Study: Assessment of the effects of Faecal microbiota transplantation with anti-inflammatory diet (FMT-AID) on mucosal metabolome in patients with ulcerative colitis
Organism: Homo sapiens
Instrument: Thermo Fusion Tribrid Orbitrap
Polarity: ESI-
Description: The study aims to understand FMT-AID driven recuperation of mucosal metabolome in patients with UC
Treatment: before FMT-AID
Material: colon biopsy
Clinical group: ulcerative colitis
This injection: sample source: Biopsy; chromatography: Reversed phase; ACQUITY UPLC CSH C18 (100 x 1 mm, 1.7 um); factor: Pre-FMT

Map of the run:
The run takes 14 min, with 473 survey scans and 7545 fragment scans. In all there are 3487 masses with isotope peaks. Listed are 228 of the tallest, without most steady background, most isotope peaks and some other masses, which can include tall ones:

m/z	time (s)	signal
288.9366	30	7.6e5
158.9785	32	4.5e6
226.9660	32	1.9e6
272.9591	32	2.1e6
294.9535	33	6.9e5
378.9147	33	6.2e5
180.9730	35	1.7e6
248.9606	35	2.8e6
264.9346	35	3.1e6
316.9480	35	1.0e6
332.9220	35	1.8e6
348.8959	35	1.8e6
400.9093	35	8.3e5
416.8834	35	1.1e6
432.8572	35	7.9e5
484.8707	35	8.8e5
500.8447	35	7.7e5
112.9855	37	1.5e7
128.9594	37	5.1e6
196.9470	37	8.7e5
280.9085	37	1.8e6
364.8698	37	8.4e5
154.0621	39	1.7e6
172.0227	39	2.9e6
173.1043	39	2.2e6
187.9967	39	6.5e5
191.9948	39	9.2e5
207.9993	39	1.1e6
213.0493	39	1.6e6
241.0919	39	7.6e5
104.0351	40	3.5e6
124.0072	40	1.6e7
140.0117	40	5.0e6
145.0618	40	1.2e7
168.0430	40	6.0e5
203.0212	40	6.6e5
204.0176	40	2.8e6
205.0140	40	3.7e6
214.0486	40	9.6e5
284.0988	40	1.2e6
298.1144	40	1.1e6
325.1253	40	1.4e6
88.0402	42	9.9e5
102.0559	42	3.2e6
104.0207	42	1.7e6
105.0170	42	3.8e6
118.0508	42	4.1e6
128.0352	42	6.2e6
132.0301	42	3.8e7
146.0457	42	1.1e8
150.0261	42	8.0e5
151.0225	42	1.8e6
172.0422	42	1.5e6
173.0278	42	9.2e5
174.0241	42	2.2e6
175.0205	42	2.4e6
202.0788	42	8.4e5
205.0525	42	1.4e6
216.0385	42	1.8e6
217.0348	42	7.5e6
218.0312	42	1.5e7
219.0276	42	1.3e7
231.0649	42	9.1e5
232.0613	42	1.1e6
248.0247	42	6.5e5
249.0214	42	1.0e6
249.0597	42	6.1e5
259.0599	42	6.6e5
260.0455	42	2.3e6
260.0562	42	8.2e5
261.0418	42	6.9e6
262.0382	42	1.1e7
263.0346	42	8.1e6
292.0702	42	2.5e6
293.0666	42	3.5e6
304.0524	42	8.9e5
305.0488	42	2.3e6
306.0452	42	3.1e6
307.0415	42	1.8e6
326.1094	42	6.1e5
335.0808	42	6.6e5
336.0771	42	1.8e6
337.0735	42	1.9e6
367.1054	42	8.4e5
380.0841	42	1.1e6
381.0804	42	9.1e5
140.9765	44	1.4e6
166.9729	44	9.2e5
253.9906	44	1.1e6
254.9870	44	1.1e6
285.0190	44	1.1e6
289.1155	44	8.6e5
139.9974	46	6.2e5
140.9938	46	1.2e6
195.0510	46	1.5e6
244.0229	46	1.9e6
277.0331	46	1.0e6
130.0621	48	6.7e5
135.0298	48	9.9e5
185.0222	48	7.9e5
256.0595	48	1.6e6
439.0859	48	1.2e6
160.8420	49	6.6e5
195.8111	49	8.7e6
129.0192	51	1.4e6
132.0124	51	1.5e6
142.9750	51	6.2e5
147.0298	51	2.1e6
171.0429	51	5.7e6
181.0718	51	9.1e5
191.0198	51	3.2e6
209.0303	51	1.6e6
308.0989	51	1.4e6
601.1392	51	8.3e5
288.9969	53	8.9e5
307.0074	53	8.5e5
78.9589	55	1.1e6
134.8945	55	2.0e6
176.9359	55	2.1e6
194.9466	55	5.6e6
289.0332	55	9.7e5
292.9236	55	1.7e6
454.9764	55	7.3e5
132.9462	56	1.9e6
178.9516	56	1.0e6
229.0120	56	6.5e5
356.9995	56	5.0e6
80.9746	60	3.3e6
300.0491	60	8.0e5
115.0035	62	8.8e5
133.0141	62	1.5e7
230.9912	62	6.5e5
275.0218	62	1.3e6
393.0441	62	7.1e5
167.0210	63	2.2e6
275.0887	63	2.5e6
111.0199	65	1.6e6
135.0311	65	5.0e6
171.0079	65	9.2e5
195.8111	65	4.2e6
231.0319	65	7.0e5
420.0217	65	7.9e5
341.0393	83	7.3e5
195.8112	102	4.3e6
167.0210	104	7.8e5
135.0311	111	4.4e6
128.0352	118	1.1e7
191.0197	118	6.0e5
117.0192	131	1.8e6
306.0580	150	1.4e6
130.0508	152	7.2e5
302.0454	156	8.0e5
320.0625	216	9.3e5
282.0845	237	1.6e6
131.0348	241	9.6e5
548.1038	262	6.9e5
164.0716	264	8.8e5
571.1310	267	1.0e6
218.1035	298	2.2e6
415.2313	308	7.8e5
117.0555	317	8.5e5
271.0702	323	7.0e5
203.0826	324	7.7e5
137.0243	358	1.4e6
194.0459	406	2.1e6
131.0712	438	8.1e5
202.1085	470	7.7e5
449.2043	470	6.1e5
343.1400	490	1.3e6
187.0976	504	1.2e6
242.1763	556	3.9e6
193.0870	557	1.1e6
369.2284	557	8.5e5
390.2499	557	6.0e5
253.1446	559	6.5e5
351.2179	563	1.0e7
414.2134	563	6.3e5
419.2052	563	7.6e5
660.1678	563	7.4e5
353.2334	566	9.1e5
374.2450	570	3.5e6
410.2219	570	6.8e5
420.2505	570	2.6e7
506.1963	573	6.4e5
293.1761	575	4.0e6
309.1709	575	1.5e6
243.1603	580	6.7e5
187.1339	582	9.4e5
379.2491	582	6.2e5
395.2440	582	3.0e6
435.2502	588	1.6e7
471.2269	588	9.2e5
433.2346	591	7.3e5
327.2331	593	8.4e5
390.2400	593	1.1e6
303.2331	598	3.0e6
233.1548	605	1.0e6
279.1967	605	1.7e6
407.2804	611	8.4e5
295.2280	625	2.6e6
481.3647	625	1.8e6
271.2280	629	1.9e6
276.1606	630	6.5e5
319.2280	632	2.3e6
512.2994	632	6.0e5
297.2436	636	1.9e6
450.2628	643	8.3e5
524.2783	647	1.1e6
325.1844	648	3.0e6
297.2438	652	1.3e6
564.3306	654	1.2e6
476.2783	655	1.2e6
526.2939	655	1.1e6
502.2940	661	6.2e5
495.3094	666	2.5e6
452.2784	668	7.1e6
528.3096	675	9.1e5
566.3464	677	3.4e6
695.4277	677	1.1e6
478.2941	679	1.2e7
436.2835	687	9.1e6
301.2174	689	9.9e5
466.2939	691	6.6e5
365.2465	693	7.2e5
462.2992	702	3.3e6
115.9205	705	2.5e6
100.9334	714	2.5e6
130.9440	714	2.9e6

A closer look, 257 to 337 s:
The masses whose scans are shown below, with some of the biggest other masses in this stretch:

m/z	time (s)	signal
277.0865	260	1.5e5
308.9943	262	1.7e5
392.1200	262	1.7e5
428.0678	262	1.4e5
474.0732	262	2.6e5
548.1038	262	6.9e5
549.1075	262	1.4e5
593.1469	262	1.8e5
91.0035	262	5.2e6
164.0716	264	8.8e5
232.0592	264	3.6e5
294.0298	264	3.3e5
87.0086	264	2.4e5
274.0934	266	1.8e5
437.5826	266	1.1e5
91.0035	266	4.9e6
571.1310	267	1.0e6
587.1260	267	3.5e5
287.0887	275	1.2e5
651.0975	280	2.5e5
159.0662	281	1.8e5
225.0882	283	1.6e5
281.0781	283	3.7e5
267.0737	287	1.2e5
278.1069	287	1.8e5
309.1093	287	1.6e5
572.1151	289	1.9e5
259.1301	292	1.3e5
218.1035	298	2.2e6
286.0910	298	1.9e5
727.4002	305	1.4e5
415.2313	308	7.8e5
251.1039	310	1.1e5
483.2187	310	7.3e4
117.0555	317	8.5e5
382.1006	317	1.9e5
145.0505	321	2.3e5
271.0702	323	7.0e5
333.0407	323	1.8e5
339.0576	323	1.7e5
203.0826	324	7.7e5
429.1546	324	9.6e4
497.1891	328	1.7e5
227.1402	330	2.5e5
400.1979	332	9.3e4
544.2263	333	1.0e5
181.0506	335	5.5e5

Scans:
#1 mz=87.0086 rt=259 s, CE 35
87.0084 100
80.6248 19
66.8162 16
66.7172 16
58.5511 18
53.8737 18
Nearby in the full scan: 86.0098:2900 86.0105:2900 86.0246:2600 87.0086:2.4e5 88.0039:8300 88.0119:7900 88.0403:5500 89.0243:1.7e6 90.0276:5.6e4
Ion formula C3H3O3-; adduct and structure open. May be an in-source fragment.

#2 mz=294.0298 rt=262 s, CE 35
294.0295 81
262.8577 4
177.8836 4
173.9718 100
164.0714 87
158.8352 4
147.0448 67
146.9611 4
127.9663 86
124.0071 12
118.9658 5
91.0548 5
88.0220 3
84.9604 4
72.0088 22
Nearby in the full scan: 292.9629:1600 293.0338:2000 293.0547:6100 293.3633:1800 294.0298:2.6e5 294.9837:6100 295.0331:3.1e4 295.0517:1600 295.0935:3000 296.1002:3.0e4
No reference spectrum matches. Tentative formulas, best first: C9H14NO6P2- 0.47.

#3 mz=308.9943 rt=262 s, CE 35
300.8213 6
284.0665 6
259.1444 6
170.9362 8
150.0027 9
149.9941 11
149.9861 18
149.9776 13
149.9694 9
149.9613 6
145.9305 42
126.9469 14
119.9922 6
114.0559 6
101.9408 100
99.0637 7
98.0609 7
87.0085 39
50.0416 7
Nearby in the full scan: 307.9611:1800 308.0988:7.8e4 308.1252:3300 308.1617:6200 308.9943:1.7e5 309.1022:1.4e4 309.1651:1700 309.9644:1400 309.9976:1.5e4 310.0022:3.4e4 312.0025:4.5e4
Likely inorganic or metal-containing ion. (p = 0.80)

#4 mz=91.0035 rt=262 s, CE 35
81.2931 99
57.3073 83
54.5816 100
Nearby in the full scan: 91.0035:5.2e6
Likely inorganic or metal-containing ion. A better scan would help confirm this. (p = 0.78)

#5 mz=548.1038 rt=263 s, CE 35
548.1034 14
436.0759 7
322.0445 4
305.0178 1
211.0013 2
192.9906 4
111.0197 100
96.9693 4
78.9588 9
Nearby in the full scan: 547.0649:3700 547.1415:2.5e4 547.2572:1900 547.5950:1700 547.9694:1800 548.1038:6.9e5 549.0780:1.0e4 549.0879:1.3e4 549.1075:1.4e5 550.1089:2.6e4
Assigned product ions: 436.0759 C14H19N3O11P-, 192.9906 C5H6O6P-, 111.0197 C4H3N2O2-, 96.9693 H2O4P-, 78.9588 O3P-. [M-H]- of C18H24N5O13P; a weak lead is Nc1ccn(C2OC(COP(=O)(O)OC3C(CO)OC(n4ccc(=O)[nH]c4=O)C3O)C(O)C2O)c(=O)n1 or something close to it. (p = 0.53). Class: Pyrimidine nucleotides.
Ranked candidates for C18H24N5O13P [M-H]-:
- 34% Nc1ccn(C2OC(COP(=O)(O)OC3C(CO)OC(n4ccc(=O)[nH]c4=O)C3O)C(O)C2O)c(=O)n1
- 34% Nc1ccn(C2OC(CO)C(OP(=O)(O)OCC3OC(n4ccc(=O)[nH]c4=O)C(O)C3O)C2O)c(=O)n1
- 3% Nc1ccn(C2OC(COP(=O)(O)OC3C(O)C(CO)OC3n3ccc(=O)[nH]c3=O)C(O)C2O)c(=O)n1
- 29% other

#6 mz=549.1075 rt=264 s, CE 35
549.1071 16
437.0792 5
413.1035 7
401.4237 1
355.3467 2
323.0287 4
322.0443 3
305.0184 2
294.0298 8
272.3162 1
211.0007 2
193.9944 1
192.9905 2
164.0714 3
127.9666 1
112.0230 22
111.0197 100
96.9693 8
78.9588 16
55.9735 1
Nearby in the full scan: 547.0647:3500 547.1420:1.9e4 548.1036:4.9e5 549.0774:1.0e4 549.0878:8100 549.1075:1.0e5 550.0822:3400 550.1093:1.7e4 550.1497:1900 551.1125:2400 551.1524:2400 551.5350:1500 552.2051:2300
Tentative composition C18H23N5O13P-. What was isolated is the M+1 isotope of that ion. (p = 0.72)

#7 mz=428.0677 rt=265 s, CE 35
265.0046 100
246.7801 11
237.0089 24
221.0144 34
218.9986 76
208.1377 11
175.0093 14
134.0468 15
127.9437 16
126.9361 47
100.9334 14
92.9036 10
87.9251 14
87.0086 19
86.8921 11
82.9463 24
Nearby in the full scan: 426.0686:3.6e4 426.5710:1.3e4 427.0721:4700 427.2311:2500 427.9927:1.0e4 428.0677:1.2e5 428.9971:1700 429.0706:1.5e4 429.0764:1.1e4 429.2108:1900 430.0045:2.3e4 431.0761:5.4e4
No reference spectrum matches. No formula scored well.

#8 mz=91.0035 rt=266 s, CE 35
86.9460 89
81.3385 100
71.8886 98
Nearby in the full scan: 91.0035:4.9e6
Likely inorganic or metal-containing ion. A better scan would help confirm this. (p = 0.78)

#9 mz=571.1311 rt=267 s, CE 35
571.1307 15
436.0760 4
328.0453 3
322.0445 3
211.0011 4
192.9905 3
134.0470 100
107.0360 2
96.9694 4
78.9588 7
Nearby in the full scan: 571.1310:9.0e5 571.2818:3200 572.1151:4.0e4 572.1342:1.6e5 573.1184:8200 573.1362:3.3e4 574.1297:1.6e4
Fragment formulas: 134.0470 C5H4N5-, 78.9588 O3P-. [M-H]- of C19H25N8O11P; a weak lead is Nc1ccn(C2OC(COP(=O)(O)OC3C(CO)OC(n4cnc5c(N)ncnc54)C3O)C(O)C2O)c(=O)n1 or something close to it. (p = 0.52).
Ranked candidates for C19H25N8O11P [M-H]-:
- 28% Nc1ccn(C2OC(COP(=O)(O)OC3C(CO)OC(n4cnc5c(N)ncnc54)C3O)C(O)C2O)c(=O)n1
- 20% CpA, Nc1ccn(C2OC(CO)C(OP(=O)(O)OCC3OC(n4cnc5c(N)ncnc54)C(O)C3O)C2O)c(=O)n1
- 13% Nc1ccn(C2OC(CO)C(O)C2OP(=O)(O)OCC2OC(n3cnc4c(N)ncnc43)C(O)C2O)c(=O)n1
- 7% Nc1ccn(C2OC(COP(=O)(O)OC3C(O)C(CO)OC3n3cnc4c(N)ncnc43)C(O)C2O)c(=O)n1
- 32% other

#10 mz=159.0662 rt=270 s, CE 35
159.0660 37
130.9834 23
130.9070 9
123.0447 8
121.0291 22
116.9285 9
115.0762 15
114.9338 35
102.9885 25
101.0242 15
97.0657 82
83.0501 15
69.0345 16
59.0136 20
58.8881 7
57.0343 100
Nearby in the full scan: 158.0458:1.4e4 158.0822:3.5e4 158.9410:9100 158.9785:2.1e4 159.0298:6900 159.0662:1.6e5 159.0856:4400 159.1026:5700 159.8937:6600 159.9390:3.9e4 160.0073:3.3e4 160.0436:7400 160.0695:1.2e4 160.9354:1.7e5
Fragments: 115.0762 C6H11O2-, 101.0242 C4H5O3-, 97.0657 C6H9O-, 69.0345 C4H5O-, 59.0136 C2H3O2-, 57.0343 C3H5O-. Ion formula C7H11O4-; adduct and structure open. (p = 0.99)

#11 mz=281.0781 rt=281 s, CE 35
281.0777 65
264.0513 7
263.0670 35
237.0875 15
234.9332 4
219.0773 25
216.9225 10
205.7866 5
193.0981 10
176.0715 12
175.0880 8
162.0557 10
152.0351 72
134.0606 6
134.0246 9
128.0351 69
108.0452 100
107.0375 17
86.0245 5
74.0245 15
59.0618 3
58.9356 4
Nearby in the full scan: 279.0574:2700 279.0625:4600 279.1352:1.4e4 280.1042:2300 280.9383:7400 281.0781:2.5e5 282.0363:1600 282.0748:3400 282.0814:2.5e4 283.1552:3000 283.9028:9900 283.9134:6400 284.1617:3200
Assigned ions: 263.0670 C12H11N2O5-, 237.0875 C11H13N2O4-, 219.0773 C11H11N2O3-, 152.0351 C7H6NO3-, 128.0351 C5H6NO3-, 108.0452 C6H6NO-. Ion formula C12H13N2O6-; adduct and structure open. (p = 1.00)

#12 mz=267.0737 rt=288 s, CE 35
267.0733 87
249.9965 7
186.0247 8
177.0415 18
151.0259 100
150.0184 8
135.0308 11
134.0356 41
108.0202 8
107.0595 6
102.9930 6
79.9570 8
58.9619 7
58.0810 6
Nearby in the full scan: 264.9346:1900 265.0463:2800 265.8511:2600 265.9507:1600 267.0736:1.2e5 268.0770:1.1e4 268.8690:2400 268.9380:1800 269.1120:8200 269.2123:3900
C10H11N4O5-; most likely C10H12N4O5 as [M-H]-. No structure assigned. (p = 0.98).
Ranked candidates for C10H12N4O5 [M-H]-:
- 13% O=c1[nH]c2cn(C3CC(O)C(CO)O3)c(=O)nc2[nH]1
- 9% O=c1[nH]c(=O)c2ncn(C3CC(O)C(CO)O3)c2[nH]1
- 8% O=c1ncc2[nH]c(=O)n(C3CC(O)C(CO)O3)c2[nH]1
- 8% O=c1[nH]c(=O)n(C2CC(O)C(CO)O2)c2nc[nH]c12
- 8% O=c1[nH]c2ncn(C3CC(O)C(CO)O3)c(=O)c2[nH]1
- 54% other

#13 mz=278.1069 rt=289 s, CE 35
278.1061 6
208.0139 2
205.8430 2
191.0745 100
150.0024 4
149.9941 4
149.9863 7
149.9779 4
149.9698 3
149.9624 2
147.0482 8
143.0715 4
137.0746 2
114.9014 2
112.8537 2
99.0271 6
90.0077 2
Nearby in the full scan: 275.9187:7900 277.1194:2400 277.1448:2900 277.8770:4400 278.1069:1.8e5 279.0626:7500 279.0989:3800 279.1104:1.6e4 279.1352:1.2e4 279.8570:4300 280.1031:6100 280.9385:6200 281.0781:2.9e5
Fragment formulas: 191.0745 C8H15O3S-, 149.9863 C3H4NO4S-, 147.0482 C6H11O2S-. C11H20NO5S-; most likely C11H21NO5S as [M-H]-. No structure assigned. (p = 0.96)

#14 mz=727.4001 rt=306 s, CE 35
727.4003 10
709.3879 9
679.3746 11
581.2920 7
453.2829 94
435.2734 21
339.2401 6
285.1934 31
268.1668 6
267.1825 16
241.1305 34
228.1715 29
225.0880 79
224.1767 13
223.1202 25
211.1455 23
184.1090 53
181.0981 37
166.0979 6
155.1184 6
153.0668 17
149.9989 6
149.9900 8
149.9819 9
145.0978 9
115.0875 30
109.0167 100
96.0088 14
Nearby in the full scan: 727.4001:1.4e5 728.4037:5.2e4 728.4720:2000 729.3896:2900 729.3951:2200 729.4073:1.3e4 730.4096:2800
Fragments: 453.2829 C21H37N6O5-, 241.1305 C10H17N4O3-, 184.1090 C8H14N3O2-, 181.0981 C9H13N2O2-. C32H55N8O11-; most likely C32H56N8O11 as [M-H]-. No structure assigned. (p = 0.95). Class: Polypeptides.
Ranked candidates for C32H56N8O11 [M-H]-:
- 11% CC(C)CC(NC(=O)C(N)C(C)C)C(=O)NC(CO)C(=O)N1CCCC1C(=O)NC(C)C(=O)NC(CC(=O)O)C(=O)NC(CCCCN)C(=O)O
- 89% other

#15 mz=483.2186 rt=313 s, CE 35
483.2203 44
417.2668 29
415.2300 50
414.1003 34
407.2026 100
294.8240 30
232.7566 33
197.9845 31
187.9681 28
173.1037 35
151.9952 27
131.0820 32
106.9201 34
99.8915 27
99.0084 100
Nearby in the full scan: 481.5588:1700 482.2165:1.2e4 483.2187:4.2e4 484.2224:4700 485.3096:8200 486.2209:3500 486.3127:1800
C18H32N6NaO8-; most likely C17H32N6O6 as [M-H+HCOONa]-. No structure assigned. This ion alone may not settle the call. (p = 0.90)

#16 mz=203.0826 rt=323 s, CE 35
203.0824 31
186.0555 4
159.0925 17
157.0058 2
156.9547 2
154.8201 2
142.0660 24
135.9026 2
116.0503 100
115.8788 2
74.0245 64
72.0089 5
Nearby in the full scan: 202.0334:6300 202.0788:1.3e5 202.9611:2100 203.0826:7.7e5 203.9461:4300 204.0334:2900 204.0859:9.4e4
The precursor loses CO2 (carbon dioxide) to 159.0925. Diagnostic: 74.0245 glycinate. Tryptophan, C11H12N2O2, [M-H]-, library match (level 2). SMILES NC(Cc1c[nH]c2ccccc12)C(=O)O

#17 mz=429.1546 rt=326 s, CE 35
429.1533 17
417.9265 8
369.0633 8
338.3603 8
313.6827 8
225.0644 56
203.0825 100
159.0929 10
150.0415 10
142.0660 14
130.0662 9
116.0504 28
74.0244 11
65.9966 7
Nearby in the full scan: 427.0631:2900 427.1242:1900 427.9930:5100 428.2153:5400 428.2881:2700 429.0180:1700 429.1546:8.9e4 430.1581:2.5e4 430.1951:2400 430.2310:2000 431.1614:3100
Appears at about the same time as scan 16, and together they fit one molecule, C11H12N2O2, as [M-H]- there and [2M+Na-2H]- here. The ion is then C22H22N4NaO4-.

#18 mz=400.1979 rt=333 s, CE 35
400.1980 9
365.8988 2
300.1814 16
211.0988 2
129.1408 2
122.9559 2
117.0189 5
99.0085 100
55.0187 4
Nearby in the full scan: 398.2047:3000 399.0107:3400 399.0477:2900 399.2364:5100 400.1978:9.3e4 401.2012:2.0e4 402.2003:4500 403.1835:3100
Assigned product ions: 300.1814 C15H26NO5-, 99.0085 C4H3O3-. Tentative composition C19H30NO8-. (p = 0.86)

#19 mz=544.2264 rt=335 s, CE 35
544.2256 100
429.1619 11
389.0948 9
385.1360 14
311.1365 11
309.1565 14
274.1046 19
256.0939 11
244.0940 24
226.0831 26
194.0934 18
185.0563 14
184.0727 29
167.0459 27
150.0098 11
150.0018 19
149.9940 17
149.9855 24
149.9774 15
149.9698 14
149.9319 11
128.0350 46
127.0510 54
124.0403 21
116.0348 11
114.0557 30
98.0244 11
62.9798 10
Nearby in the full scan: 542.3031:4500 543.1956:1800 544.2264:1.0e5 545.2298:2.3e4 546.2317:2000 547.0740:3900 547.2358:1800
Fragment formulas: 128.0350 C5H6NO3-, 127.0510 C5H7N2O2-. C22H34N5O11-; most likely C22H35N5O11 as [M-H]-. No structure assigned. (p = 0.93) Class: Polypeptides.

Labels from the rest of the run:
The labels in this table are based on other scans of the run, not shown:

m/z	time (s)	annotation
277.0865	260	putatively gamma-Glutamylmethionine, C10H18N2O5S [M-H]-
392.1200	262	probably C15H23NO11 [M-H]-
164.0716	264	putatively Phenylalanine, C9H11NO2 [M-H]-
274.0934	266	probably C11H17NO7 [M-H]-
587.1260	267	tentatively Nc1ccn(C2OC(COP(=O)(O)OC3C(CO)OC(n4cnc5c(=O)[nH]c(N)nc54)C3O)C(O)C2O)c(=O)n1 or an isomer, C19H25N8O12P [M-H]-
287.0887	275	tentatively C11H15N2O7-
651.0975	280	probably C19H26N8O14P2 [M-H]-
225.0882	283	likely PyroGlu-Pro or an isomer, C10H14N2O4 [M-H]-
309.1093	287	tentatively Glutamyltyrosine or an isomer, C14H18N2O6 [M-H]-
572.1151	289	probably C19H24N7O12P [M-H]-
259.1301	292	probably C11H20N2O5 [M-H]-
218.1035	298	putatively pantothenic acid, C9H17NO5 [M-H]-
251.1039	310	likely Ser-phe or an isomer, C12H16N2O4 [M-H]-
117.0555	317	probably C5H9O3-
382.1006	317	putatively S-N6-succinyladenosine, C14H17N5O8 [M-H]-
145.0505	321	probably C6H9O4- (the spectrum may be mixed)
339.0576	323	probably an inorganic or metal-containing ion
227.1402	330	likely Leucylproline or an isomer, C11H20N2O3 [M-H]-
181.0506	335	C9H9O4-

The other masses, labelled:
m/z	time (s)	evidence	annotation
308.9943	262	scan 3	probably an inorganic or metal-containing ion
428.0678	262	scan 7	no label
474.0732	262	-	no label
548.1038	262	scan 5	tentatively Nc1ccn(C2OC(COP(=O)(O)OC3C(CO)OC(n4ccc(=O)[nH]c4=O)C3O)C(O)C2O)c(=O)n1 or an isomer, C18H24N5O13P [M-H]-
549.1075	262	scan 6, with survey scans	probably an isotope peak of 548.1038
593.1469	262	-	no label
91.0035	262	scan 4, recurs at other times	probably an inorganic or metal-containing ion (perhaps background, or a peak's tail)
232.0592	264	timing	probably [M-H+HCOONa]- of the molecule that gives 164.0716 (putatively Phenylalanine)
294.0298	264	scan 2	no label
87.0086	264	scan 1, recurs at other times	probably C3H3O3- (perhaps background, or a peak's tail)
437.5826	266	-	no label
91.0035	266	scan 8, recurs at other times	probably an inorganic or metal-containing ion (perhaps background, or a peak's tail)
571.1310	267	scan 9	tentatively Nc1ccn(C2OC(COP(=O)(O)OC3C(CO)OC(n4cnc5c(N)ncnc54)C3O)C(O)C2O)c(=O)n1 or an isomer, C19H25N8O11P [M-H]-
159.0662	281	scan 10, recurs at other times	C7H11O4- (perhaps background, or a peak's tail)
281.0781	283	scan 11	C12H13N2O6-
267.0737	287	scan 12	probably C10H12N4O5 [M-H]-
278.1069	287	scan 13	probably C11H21NO5S [M-H]-
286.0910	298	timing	probably [M-H+HCOONa]- of the molecule that gives 218.1035 (putatively pantothenic acid)
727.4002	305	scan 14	probably C32H56N8O11 [M-H]-
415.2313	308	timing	probably [M-H]- of the molecule that gives 483.2187 (C17H32N6O6)
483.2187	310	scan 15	probably C17H32N6O6 [M-H+HCOONa]-
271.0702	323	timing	probably [M-H+HCOONa]- of the molecule that gives 203.0826 (putatively Tryptophan)
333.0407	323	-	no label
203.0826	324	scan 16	putatively Tryptophan, C11H12N2O2 [M-H]-
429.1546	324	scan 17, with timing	probably [2M+Na-2H]- of the molecule that gives 203.0826 (putatively Tryptophan)
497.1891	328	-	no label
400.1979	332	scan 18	tentatively C19H30NO8-
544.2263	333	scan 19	probably C22H35N5O11 [M-H]-

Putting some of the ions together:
- At 264 s, 2 masses probably come from one molecule, putatively Phenylalanine (C9H11NO2): 164.0716 [M-H]- and 232.0592 [M-H+HCOONa]-.
- At 298 s, 2 masses probably come from one molecule, putatively pantothenic acid (C9H17NO5): 218.1035 [M-H]- and 286.0910 [M-H+HCOONa]-.
- At 310 s, 2 masses probably come from one molecule, C17H32N6O6: 483.2187 [M-H+HCOONa]- and 415.2313 [M-H]-.
- At 324 s, 3 masses probably come from one molecule, putatively Tryptophan (C11H12N2O2): 203.0826 [M-H]-, 271.0702 [M-H+HCOONa]- and 429.1546 [2M+Na-2H]-.